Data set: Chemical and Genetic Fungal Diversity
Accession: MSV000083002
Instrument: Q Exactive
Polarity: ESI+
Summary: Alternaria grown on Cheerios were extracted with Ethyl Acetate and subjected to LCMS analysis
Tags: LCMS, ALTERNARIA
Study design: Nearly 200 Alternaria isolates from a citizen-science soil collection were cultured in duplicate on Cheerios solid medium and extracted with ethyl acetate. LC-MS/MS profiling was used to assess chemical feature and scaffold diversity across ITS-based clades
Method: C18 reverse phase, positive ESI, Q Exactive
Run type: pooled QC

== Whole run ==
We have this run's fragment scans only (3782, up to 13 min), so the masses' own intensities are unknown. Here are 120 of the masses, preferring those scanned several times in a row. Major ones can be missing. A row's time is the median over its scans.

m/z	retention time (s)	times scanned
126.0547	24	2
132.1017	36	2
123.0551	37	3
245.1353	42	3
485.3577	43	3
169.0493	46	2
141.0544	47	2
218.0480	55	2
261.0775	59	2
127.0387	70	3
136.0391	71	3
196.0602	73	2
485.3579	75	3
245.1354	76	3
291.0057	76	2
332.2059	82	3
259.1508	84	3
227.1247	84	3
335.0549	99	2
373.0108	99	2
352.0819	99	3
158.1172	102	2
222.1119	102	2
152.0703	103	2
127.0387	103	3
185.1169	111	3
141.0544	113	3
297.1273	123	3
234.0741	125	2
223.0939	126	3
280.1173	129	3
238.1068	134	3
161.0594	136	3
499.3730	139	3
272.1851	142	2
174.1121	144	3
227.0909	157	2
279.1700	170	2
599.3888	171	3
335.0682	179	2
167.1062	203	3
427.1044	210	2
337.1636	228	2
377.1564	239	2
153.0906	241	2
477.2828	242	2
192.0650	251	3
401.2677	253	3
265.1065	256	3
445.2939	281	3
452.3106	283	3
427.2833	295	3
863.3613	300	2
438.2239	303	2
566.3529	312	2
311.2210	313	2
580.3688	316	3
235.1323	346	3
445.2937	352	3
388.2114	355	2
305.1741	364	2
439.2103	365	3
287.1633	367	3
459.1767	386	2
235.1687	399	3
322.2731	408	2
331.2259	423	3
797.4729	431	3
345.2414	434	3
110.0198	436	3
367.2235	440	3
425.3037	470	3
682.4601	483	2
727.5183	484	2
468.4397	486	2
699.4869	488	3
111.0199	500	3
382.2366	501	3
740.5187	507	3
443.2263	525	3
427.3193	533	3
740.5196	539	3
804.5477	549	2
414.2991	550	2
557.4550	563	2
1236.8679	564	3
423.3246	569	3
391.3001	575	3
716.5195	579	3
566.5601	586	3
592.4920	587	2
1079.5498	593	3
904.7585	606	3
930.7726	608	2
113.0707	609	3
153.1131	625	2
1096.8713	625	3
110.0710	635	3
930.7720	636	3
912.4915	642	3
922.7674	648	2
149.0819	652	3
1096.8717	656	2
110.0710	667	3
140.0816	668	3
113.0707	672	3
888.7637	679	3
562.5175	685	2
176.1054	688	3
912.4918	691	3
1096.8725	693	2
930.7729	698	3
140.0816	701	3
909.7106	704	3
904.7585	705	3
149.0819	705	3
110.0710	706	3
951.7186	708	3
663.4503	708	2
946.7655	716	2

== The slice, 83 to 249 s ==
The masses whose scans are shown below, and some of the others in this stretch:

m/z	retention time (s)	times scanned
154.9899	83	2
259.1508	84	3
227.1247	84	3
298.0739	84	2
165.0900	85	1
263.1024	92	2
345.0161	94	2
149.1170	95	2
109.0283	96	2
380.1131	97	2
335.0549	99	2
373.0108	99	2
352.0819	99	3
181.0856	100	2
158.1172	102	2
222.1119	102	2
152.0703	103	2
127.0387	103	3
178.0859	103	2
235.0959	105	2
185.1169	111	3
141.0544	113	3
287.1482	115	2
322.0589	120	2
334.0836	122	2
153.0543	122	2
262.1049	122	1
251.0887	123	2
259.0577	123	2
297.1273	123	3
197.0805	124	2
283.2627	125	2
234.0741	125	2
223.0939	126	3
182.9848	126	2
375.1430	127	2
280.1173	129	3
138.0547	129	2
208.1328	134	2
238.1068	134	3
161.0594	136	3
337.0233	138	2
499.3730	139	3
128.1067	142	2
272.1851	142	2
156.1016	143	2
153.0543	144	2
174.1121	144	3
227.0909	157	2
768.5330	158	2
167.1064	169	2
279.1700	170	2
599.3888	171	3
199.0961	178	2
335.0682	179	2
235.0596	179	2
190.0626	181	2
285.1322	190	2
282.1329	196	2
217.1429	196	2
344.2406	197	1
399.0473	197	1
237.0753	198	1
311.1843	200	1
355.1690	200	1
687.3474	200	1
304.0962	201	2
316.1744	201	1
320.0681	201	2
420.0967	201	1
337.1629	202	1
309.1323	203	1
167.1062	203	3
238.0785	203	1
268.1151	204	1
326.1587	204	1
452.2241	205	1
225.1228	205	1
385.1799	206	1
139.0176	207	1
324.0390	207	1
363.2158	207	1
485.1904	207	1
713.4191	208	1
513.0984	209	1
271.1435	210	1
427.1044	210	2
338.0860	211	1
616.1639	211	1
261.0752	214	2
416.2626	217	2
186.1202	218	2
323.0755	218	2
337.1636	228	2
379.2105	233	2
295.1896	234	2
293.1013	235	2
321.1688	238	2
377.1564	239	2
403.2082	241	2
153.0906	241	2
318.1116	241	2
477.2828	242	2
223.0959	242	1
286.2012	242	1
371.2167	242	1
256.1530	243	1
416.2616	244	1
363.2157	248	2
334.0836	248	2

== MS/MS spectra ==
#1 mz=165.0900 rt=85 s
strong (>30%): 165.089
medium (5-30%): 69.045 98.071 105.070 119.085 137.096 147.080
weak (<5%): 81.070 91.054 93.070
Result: Neutral losses: H2O to 147.080, CO to 137.096, CH2O2 to 119.085, C2H4O2 to 105.070. Small ions: 137.096 C9H13O+, 119.085 C9H11+, 105.070 C8H9+, 98.071 C4H8N3+, 93.070 C7H9+, 91.054 C7H7+, 81.070 C6H9+.

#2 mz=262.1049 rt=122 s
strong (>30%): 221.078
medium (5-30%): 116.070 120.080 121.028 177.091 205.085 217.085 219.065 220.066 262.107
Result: Tentative composition C12H17NNaO4+. Another ion of the same compound would help confirm this. Estimated probability 0.80.
Fragment ions: 262.107 = C12H17NNaO4+ precursor; 221.078 = C10H14NaO4+ (C2H3N lost); 205.085 = C12H13O3+; 177.091 = C11H13O2+ (CH4NNaO2 lost); 121.028 = C7H5O2+; 120.080 = C8H10N+; 116.070 = C5H10NO2+

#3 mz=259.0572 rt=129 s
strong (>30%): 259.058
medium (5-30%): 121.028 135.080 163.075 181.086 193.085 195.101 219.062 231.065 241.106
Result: Tentative composition C12H12NaO5+. Another ion of the same compound would help confirm this.

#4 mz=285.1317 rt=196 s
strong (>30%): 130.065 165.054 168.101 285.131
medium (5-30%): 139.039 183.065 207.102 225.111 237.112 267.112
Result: Neutral losses: C2H4O2 to 225.111. Small ions: 139.039 C7H7O3+, 130.065 C9H8N+.

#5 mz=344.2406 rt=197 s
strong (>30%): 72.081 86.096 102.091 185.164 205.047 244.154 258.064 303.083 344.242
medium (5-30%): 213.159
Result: Tentative composition C18H34NO5+. This scan alone may not settle the call. Some main peaks are unassigned, so the spectrum may be mixed.

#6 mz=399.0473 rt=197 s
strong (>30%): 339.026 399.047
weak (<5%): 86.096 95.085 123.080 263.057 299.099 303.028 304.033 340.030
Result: Tentative composition C15H18Cl2N2NaO5+. Another ion of the same compound would help confirm this. Estimated probability 0.69.
Fragment ions: 399.047 = C15H18Cl2N2NaO5+ precursor; 339.026 = C13H14Cl2N2NaO3+ (C2H4O2 lost); 303.028 = C12H13Cl2N2O3+ (C3H5NaO2 lost)

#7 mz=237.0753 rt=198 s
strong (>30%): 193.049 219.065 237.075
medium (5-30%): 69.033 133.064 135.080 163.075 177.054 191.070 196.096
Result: [M+H]+ of C12H12O5; best candidate, uncertain: Radicinin, CC=Cc1cc2c(c(=O)o1)C(=O)C(O)C(C)O2. Estimated probability 0.63.
Possible structures for C12H12O5 [M+H]+ (probability): Radicinin, CC=Cc1cc2c(c(=O)o1)C(=O)C(O)C(C)O2 (0.63); none of these (0.37)
Fragment ions: 237.075 = C12H13O5+ precursor; 219.065 = C12H11O4+ (H2O lost); 193.049 = C10H9O4+ (C2H4O lost); 191.070 = C11H11O3+ (CH2O2 lost); 177.054 = C10H9O3+ (C2H4O2 lost); 163.075 = C10H11O2+ (C2H2O3 lost); 135.080 = C9H11O+; 133.064 = C9H9O+; 69.033 = C4H5O+

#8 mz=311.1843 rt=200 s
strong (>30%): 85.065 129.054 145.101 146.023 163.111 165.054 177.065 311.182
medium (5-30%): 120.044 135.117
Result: Tentative composition C17H27O5+. This scan alone may not settle the call. Estimated probability 0.79.
Fragment ions: 311.182 = C17H27O5+ precursor; 165.054 = C9H9O3+; 163.111 = C11H15O+; 145.101 = C11H13+; 135.117 = C10H15+; 129.054 = C6H9O3+; 85.065 = C5H9O+

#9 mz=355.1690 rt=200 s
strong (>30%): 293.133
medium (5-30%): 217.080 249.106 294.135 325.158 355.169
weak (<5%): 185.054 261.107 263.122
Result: Tentative composition C12H24N6NaO5+. Estimated probability 0.67.
Possible structures for C12H24N6O5 [M+Na]+ (probability): COCN(COC)c1nc(NCO)nc(N(COC)COC)n1 (0.20); COCNc1nc(N(CO)COC)nc(N(COC)COC)n1 (0.15); none of these (0.65)
Fragment ions: 355.169 = C12H24N6NaO5+ precursor; 325.158 = C11H22N6NaO4+ (CH2O lost); 293.133 = C10H18N6NaO3+ (C2H6O2 lost); 263.122 = C9H16N6NaO2+ (C3H8O3 lost); 249.106 = C8H14N6NaO2+

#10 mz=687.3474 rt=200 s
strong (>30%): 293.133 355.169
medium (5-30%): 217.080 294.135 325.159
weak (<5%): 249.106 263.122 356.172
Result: C24H48N12NaO10+; most likely C12H24N6O5 as [2M+Na]+. No structure assigned. Another ion of the same compound would help confirm this. Estimated probability 0.86.
Fragment ions: 217.080 = C7H10N6NaO+

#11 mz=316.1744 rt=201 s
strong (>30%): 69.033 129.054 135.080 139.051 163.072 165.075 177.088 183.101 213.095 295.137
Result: Tentative composition C15H26NO6+. Estimated probability 0.78.
Fragment ions: 183.101 = C10H15O3+; 165.075 = C6H13O5+; 135.080 = C9H11O+; 129.054 = C6H9O3+; 69.033 = C4H5O+

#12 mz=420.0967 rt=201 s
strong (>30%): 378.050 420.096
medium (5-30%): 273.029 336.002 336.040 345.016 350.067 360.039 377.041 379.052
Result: Probably not a sample metabolite as such: iron adduct ion, FeC18H24N2O6+. Estimated probability 0.83.

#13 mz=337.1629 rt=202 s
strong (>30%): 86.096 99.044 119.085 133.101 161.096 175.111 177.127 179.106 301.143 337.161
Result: Neutral losses: 2 H2O to 301.143, C6H10O5 to 175.111. Small ions: 133.101 C10H13+, 119.085 C9H11+, 99.044 C5H7O2+, 86.096 C5H12N+.

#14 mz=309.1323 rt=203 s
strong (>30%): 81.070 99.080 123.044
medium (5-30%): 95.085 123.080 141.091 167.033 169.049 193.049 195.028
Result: [M+H]+ of C16H20O6; best candidate, uncertain: 11-Hydroxycurvularin, CC1CCCC(O)CC(=O)c2c(O)cc(O)cc2CC(=O)O1. Estimated probability 0.68.
Possible structures for C16H20O6 [M+H]+ (probability): 11-Hydroxycurvularin, CC1CCCC(O)CC(=O)c2c(O)cc(O)cc2CC(=O)O1 (0.68); Curvulone C, CC1CCCC(CC(=O)c2c(O)cc(O)cc2CC(=O)O)O1 (0.09); Sumalactone D, CC(O)C1CCCCC(=O)c2c(O)cc(O)cc2CC(=O)O1 (0.04); none of these (0.19)
Fragment ions: 195.028 = C9H7O5+; 193.049 = C10H9O4+; 169.049 = C8H9O4+; 167.033 = C8H7O4+; 141.091 = C8H13O2+; 123.080 = C8H11O+; 123.044 = C7H7O2+; 99.080 = C6H11O+; 95.085 = C7H11+; 81.070 = C6H9+

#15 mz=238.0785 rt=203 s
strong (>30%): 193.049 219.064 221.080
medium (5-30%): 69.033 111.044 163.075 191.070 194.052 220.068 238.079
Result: [M+H]+ of C12H12O5; best candidate, uncertain: Radicinin, CC=Cc1cc2c(c(=O)o1)C(=O)C(O)C(C)O2. What was isolated is the M+1 isotope of that ion. Estimated probability 0.59.

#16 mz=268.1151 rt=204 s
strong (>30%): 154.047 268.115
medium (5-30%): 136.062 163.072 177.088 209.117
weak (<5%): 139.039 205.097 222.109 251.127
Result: C11H19NNaO5+; most likely C11H19NO5 as [M+Na]+. No structure assigned. Estimated probability 0.80. Class: Carboxylic acids and derivatives. Another ion of the same compound would help confirm this.
Fragment ions: 268.115 = C11H19NNaO5+ precursor; 222.109 = C10H17NNaO3+ (CH2O2 lost); 177.088 = C9H14NaO2+ (C2H5NO3 lost); 163.072 = C8H12NaO2+; 154.047 = C5H9NNaO3+; 139.039 = C7H7O3+

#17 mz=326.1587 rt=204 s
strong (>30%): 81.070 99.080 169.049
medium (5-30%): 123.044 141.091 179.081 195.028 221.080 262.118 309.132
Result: Elutes with scan 14, and together they fit one molecule, C16H20O6, as [M+H]+ there and [M+NH4]+ here. [M+NH4]+ of C16H20O6; best candidate, uncertain: 11-Hydroxycurvularin, CC1CCCC(O)CC(=O)c2c(O)cc(O)cc2CC(=O)O1. Estimated probability 0.52.
Possible structures for C16H20O6 [M+NH4]+ (probability): 11-Hydroxycurvularin, CC1CCCC(O)CC(=O)c2c(O)cc(O)cc2CC(=O)O1 (0.52); Sumalactone A, CC(O)CC1CCCC(=O)c2c(O)cc(O)cc2CC(=O)O1 (0.04); Curvulone C, CC1CCCC(CC(=O)c2c(O)cc(O)cc2CC(=O)O)O1 (0.03); none of these (0.41)
Fragment ions: 309.132 = C16H21O6+ (NH3 lost); 221.080 = C12H13O4+; 195.028 = C9H7O5+; 169.049 = C8H9O4+; 141.091 = C8H13O2+; 123.044 = C7H7O2+; 99.080 = C6H11O+; 81.070 = C6H9+

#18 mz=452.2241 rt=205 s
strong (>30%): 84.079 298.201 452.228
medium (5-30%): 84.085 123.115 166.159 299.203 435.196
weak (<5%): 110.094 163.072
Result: [M+Na]+ of C21H35NO8; best candidate, uncertain: COC(=O)CCC(=O)OCCN1C(C)(C)CC(OC(=O)CCC(=O)OC)CC1(C)C. Estimated probability 0.51.
Possible structures for C21H35NO8 [M+Na]+ (probability): COC(=O)CCC(=O)OCCN1C(C)(C)CC(OC(=O)CCC(=O)OC)CC1(C)C (0.51); none of these (0.49)
Fragment ions: 452.228 = C21H35NNaO8+ precursor; 435.196 = C21H32NaO8+ (NH3 lost); 298.201 = C16H28NO4+; 166.159 = C11H20N+

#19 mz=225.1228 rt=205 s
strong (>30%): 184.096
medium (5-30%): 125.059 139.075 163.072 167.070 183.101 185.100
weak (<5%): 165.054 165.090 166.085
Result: Tentative composition C11H17N2O3+. Estimated probability 0.51.
Fragment ions: 184.096 = C9H14NO3+ (C2H3N lost); 183.101 = C10H15O3+ (CH2N2 lost); 167.070 = C9H11O3+ (C2H6N2 lost); 139.075 = C8H11O2+ (C3H6N2O lost); 125.059 = C7H9O2+

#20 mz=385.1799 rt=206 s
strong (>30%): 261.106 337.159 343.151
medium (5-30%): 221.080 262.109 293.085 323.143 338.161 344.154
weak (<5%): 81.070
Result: Tentative composition C13H26N6NaO6+. This scan alone may not settle the call. Estimated probability 0.72.
Possible structures for C13H26N6O6 [M+Na]+ (probability): COCN(CO)c1nc(N(CO)COC)nc(N(COC)COC)n1 (0.33); COCN(COC)c1nc(N(CO)CO)nc(N(COC)COC)n1 (0.06); none of these (0.61)
Fragment ions: 337.159 = C12H22N6NaO4+ (CH4O2 lost); 323.143 = C11H20N6NaO4+ (C2H6O2 lost); 261.106 = C8H15N5O5+•

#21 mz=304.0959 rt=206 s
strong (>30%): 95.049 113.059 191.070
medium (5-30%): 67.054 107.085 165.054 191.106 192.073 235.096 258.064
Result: Formula candidates: C19H14NO3+, score 0.55. If C19H14NO3+: peaks explained: 165.054 C9H9O3+, 95.049 C6H7O+, 67.054 C5H7+.

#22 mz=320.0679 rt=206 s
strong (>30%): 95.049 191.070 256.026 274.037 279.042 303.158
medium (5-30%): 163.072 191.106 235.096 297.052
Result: Small ions: 95.049 C6H7O+.

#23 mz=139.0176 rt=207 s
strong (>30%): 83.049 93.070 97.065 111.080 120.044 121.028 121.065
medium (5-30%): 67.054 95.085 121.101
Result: Not annotated.

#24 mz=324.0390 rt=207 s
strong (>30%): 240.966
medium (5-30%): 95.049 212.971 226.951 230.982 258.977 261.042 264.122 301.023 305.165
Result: Probably not a sample metabolite as such: iron adduct ion, FeC12H16N2O5+. Estimated probability 0.58.

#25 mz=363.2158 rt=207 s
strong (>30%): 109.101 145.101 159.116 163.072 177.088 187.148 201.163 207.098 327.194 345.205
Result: C21H31O5+; most likely C21H30O5 as [M+H]+. No structure assigned. Estimated probability 0.76.
Fragment ions: 345.205 = C21H29O4+ (H2O lost); 327.194 = C21H27O3+ (2 H2O lost); 201.163 = C15H21+; 187.148 = C14H19+; 159.116 = C12H15+; 145.101 = C11H13+; 109.101 = C8H13+

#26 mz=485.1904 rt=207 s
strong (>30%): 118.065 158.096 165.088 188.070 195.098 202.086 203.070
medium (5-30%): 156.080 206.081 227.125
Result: Tentative composition C25H29N2O8+. Estimated probability 0.51.
Possible structures for C25H28N2O8 [M+H]+ (probability): CC(=O)OC(c1ccccc1)C(NC(=O)C1(N)CCC(O)(c2ccccc2)C1OC(C)=O)C(=O)O (0.17); none of these (0.83)
Fragment ions: 206.081 = C11H12NO3+; 203.070 = C12H11O3+; 202.086 = C12H12NO2+; 188.070 = C11H10NO2+; 158.096 = C11H12N+; 156.080 = C11H10N+; 118.065 = C8H8N+

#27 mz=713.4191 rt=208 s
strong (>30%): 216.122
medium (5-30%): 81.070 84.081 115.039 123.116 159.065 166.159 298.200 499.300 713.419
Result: Tentative composition C36H61N2O12+. Estimated probability 0.67.
Fragment ions: 713.419 = C36H61N2O12+ precursor; 499.300 = C25H43N2O8+; 298.200 = C16H28NO4+; 216.122 = C10H18NO4+; 166.159 = C11H20N+; 159.065 = C7H11O4+; 123.116 = C9H15+; 115.039 = C5H7O3+; 84.081 = C5H10N+; 81.070 = C6H9+

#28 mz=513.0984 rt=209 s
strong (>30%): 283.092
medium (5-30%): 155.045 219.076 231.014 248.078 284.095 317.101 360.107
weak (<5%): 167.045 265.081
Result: C21H25N2O9S2+; most likely C21H24N2O9S2 as [M+H]+. No structure assigned. Estimated probability 0.79.
Possible structures for C21H24N2O9S2 [M+H]+ (probability): Pretrichodermamide F, COc1ccc(C2SSC34CC5(O)C(O)C=CC(O)C5ON3C(=O)C2N(C)C4=O)c(O)c1OC (0.21); none of these (0.79)
Fragment ions: 248.078 = C12H12N2O4+•; 219.076 = C11H11N2O3+; 167.045 = C7H7N2O3+; 155.045 = C6H7N2O3+

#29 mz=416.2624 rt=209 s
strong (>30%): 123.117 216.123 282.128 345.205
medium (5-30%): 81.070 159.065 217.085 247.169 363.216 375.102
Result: Tentative composition C21H38NO7+. Estimated probability 0.78.
Fragment ions: 363.216 = C21H31O5+ (2 H2O + NH3 lost); 345.205 = C21H29O4+; 217.085 = C13H13O3+; 216.123 = C10H18NO4+; 159.065 = C7H11O4+; 123.117 = C9H15+; 81.070 = C6H9+

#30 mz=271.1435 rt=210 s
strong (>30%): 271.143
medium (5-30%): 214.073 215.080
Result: Likely Quinolactacin A, CCC(C)C1N=C(O)c2c1n(C)c1ccccc1c2=O (C16H18N2O2, [M+H]+). Estimated probability 0.89.
Possible structures for C16H18N2O2 [M+H]+ (probability): Quinolactacin A, CCC(C)C1N=C(O)c2c1n(C)c1ccccc1c2=O (0.89); Quinolactacin E, CC(C)CC1NC(=O)c2c1n(C)c1ccccc1c2=O (0.03); none of these (0.08)
Fragment ions: 271.143 = C16H19N2O2+ precursor; 214.073 = C12H10N2O2+•

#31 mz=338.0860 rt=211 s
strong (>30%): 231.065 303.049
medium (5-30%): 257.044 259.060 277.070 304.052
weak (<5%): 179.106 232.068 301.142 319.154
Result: Tentatively alternarian acid, COc1cc(O)c(C(=O)O)c(-c2c(C)cc(C(=O)O)oc2=O)c1 or a related isomer (C15H12O8, [M+NH4]+). Estimated probability 0.62.
Possible structures for C15H12O8 [M+NH4]+ (probability): alternarian acid, COc1cc(O)c(C(=O)O)c(-c2c(C)cc(C(=O)O)oc2=O)c1 (0.41); COc1cc(O)cc(-c2c(C)cc(C(=O)O)oc2=O)c1C(=O)O (0.06); COc1cc(O)c2c(=O)oc(C(=O)O)c(C(C)=CC(=O)O)c2c1 (0.05); COc1cc(O)c(C(=O)O)c(-c2c(C)cc(=O)oc2C(=O)O)c1 (0.03); none of these (0.45)
Fragment ions: 303.049 = C15H11O7+ (H2O + NH3 lost); 277.070 = C14H13O6+ (CH3NO2 lost); 259.060 = C14H11O5+ (CH5NO3 lost); 257.044 = C14H9O5+; 231.065 = C13H11O4+

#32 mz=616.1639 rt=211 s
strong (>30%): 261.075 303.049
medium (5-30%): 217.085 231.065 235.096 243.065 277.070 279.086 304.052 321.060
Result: C29H30NO14+; most likely C29H26O14 as [M+NH4]+. No structure assigned. This scan alone may not settle the call. Estimated probability 0.78.
Fragment ions: 321.060 = C15H13O8+; 303.049 = C15H11O7+; 279.086 = C14H15O6+; 277.070 = C14H13O6+; 261.075 = C14H13O5+; 243.065 = C14H11O4+; 235.096 = C13H15O4+; 231.065 = C13H11O4+; 217.085 = C13H13O3+

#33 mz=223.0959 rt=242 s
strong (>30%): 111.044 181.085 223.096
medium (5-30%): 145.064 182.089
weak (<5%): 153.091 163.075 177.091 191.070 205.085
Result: Composition C12H15O4+; not identified further. Estimated probability 1.00.
Fragment ions: 223.096 = C12H15O4+ precursor; 205.085 = C12H13O3+ (H2O lost); 181.085 = C10H13O3+ (C2H2O lost); 145.064 = C10H9O+ (C2H6O3 lost); 111.044 = C6H7O2+

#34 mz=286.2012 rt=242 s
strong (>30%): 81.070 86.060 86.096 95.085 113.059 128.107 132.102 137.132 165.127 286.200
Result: Tentative composition C15H28NO4+. Estimated probability 0.79.
Fragment ions: 286.200 = C15H28NO4+ precursor; 165.127 = C11H17O+; 137.132 = C10H17+; 132.102 = C6H14NO2+; 128.107 = C7H14NO+; 113.059 = C6H9O2+; 95.085 = C7H11+; 86.096 = C5H12N+; 86.060 = C4H8NO+; 81.070 = C6H9+

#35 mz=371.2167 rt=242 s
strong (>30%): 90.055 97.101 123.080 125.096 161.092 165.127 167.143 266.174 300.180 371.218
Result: Tentative composition C18H31N2O6+. Another ion of the same compound would help confirm this. Estimated probability 0.80.
Fragment ions: 371.218 = C18H31N2O6+ precursor; 300.180 = C15H26NO5+ (C3H5NO lost); 266.174 = C15H24NO3+; 167.143 = C11H19O+; 165.127 = C11H17O+; 161.092 = C6H13N2O3+; 125.096 = C8H13O+; 123.080 = C8H11O+; 97.101 = C7H13+; 90.055 = C3H8NO2+

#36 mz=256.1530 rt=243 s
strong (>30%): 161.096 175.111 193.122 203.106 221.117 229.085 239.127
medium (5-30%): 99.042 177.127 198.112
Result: Composition C13H22NO4+; not identified further. Estimated probability 1.00.
Fragment ions: 239.127 = C13H19O4+ (NH3 lost); 221.117 = C13H17O3+ (H2O + NH3 lost); 203.106 = C13H15O2+ (2 H2O + NH3 lost); 198.112 = C10H16NO3+ (C3H6O lost); 193.122 = C12H17O2+ (CH5NO2 lost); 177.127 = C12H17O+ (CH5NO3 lost); 175.111 = C12H15O+; 161.096 = C11H13O+

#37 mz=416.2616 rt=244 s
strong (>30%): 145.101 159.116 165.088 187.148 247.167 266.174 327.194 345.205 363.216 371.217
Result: Composition C21H38NO7+; not identified further. Estimated probability 0.92.
Fragment ions: 363.216 = C21H31O5+ (2 H2O + NH3 lost); 345.205 = C21H29O4+; 327.194 = C21H27O3+; 266.174 = C15H24NO3+; 187.148 = C14H19+; 159.116 = C12H15+; 145.101 = C11H13+

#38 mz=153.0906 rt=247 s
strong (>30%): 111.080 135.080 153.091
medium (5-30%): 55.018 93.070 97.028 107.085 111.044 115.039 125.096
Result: Composition C9H13O2+; not identified further. Estimated probability 1.00.
Fragment ions: 153.091 = C9H13O2+ precursor; 135.080 = C9H11O+ (H2O lost); 125.096 = C8H13O+ (CO lost); 111.080 = C7H11O+ (C2H2O lost); 111.044 = C6H7O2+ (C3H6 lost); 107.085 = C8H11+ (CH2O2 lost); 97.028 = C5H5O2+ (C4H8 lost); 93.070 = C7H9+ (C2H4O2 lost); 55.018 = C3H3O+ (C6H10O lost)

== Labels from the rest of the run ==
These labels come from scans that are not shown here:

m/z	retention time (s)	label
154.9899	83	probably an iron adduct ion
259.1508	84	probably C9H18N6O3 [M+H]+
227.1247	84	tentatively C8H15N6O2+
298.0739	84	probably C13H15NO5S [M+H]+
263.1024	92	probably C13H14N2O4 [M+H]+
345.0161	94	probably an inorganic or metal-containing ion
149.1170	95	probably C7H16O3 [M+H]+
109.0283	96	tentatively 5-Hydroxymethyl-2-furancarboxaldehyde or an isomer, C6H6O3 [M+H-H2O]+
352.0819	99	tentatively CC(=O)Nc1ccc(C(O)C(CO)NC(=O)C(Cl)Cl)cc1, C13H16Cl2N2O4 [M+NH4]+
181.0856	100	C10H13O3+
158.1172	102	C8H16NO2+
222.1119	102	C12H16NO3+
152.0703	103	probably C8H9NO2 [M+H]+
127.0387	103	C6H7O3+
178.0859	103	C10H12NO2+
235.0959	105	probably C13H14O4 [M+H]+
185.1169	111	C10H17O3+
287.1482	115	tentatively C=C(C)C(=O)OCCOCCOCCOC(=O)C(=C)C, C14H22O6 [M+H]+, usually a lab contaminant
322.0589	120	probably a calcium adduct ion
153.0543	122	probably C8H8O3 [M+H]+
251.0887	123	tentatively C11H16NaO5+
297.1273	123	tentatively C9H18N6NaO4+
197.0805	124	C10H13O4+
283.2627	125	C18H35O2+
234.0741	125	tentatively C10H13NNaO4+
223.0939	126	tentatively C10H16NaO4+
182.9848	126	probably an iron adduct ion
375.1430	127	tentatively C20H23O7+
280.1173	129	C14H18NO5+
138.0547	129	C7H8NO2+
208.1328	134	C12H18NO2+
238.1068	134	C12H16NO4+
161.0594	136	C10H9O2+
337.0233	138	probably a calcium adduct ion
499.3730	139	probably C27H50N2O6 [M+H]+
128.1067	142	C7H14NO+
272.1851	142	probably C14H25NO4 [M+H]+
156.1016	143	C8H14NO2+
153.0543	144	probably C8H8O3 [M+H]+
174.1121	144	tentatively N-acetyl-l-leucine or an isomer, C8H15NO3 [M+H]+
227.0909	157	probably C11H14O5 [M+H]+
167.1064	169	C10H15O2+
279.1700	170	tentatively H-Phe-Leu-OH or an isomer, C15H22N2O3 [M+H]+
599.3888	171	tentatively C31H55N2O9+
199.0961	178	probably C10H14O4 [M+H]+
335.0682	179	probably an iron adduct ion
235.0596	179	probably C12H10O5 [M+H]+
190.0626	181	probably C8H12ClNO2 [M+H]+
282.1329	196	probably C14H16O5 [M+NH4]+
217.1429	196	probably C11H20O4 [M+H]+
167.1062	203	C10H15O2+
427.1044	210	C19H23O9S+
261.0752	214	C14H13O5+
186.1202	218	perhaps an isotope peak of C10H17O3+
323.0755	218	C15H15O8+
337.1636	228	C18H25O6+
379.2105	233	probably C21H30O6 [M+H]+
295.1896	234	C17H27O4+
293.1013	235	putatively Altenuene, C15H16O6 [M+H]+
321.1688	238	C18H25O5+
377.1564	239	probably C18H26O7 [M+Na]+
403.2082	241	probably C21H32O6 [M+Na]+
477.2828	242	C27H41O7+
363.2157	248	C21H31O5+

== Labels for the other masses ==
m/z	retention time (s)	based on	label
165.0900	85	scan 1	no label
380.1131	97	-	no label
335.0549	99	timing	probably [M+H]+ of the molecule that gives 352.0819 (tentatively CC(=O)Nc1ccc(C(O)C(CO)NC(=O)C(Cl)Cl)cc1)
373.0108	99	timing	probably [M+K]+ of the molecule that gives 352.0819 (tentatively CC(=O)Nc1ccc(C(O)C(CO)NC(=O)C(Cl)Cl)cc1)
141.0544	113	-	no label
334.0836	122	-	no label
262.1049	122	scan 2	tentatively C12H17NNaO4+
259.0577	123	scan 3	tentatively C12H12NaO5+
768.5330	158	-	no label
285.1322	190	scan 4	no label
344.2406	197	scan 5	tentatively C18H34NO5+ (the spectrum may be mixed)
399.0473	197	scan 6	tentatively C15H18Cl2N2NaO5+
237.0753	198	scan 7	tentatively Radicinin, C12H12O5 [M+H]+
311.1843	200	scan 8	tentatively C17H27O5+
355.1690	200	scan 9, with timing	probably [M+Na]+ of the molecule that gives 687.3474 (C12H24N6O5)
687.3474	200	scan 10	probably C12H24N6O5 [2M+Na]+
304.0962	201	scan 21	no label
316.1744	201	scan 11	tentatively C15H26NO6+
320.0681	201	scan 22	no label
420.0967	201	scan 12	probably an iron adduct ion
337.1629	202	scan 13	no label
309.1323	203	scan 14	tentatively 11-Hydroxycurvularin, C16H20O6 [M+H]+
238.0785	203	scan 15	perhaps an isotope peak of C12H13O5+
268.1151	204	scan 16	probably C11H19NO5 [M+Na]+
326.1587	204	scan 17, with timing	probably [M+NH4]+ of the molecule that gives 309.1323 (tentatively 11-Hydroxycurvularin)
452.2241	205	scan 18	tentatively COC(=O)CCC(=O)OCCN1C(C)(C)CC(OC(=O)CCC(=O)OC)CC1(C)C, C21H35NO8 [M+Na]+, usually a lab contaminant
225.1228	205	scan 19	tentatively C11H17N2O3+
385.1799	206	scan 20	tentatively C13H26N6NaO6+
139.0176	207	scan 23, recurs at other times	no label (perhaps background, or a peak's tail)
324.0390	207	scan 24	probably an iron adduct ion
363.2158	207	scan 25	probably C21H30O5 [M+H]+
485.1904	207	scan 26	tentatively C25H29N2O8+
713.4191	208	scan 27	tentatively C36H61N2O12+
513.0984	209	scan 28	probably C21H24N2O9S2 [M+H]+
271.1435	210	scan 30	likely Quinolactacin A, C16H18N2O2 [M+H]+
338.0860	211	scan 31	tentatively alternarian acid or an isomer, C15H12O8 [M+NH4]+
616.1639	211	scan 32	probably C29H26O14 [M+NH4]+
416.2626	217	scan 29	tentatively C21H38NO7+
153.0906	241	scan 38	C9H13O2+
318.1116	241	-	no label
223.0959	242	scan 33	C12H15O4+
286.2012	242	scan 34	tentatively C15H28NO4+
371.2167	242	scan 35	tentatively C18H31N2O6+
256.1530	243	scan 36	C13H22NO4+
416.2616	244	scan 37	C21H38NO7+
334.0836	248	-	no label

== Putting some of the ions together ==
- At 99 s, 3 masses probably come from one molecule, tentatively CC(=O)Nc1ccc(C(O)C(CO)NC(=O)C(Cl)Cl)cc1 (C13H16Cl2N2O4): 352.0819 [M+NH4]+, 335.0549 [M+H]+ and 373.0108 [M+K]+.
- At 200 s, 2 masses probably come from one molecule, C12H24N6O5: 687.3474 [2M+Na]+ and 355.1690 [M+Na]+.
- At 203 s, 2 masses probably come from one molecule, tentatively 11-Hydroxycurvularin (C16H20O6): 309.1323 [M+H]+ and 326.1587 [M+NH4]+.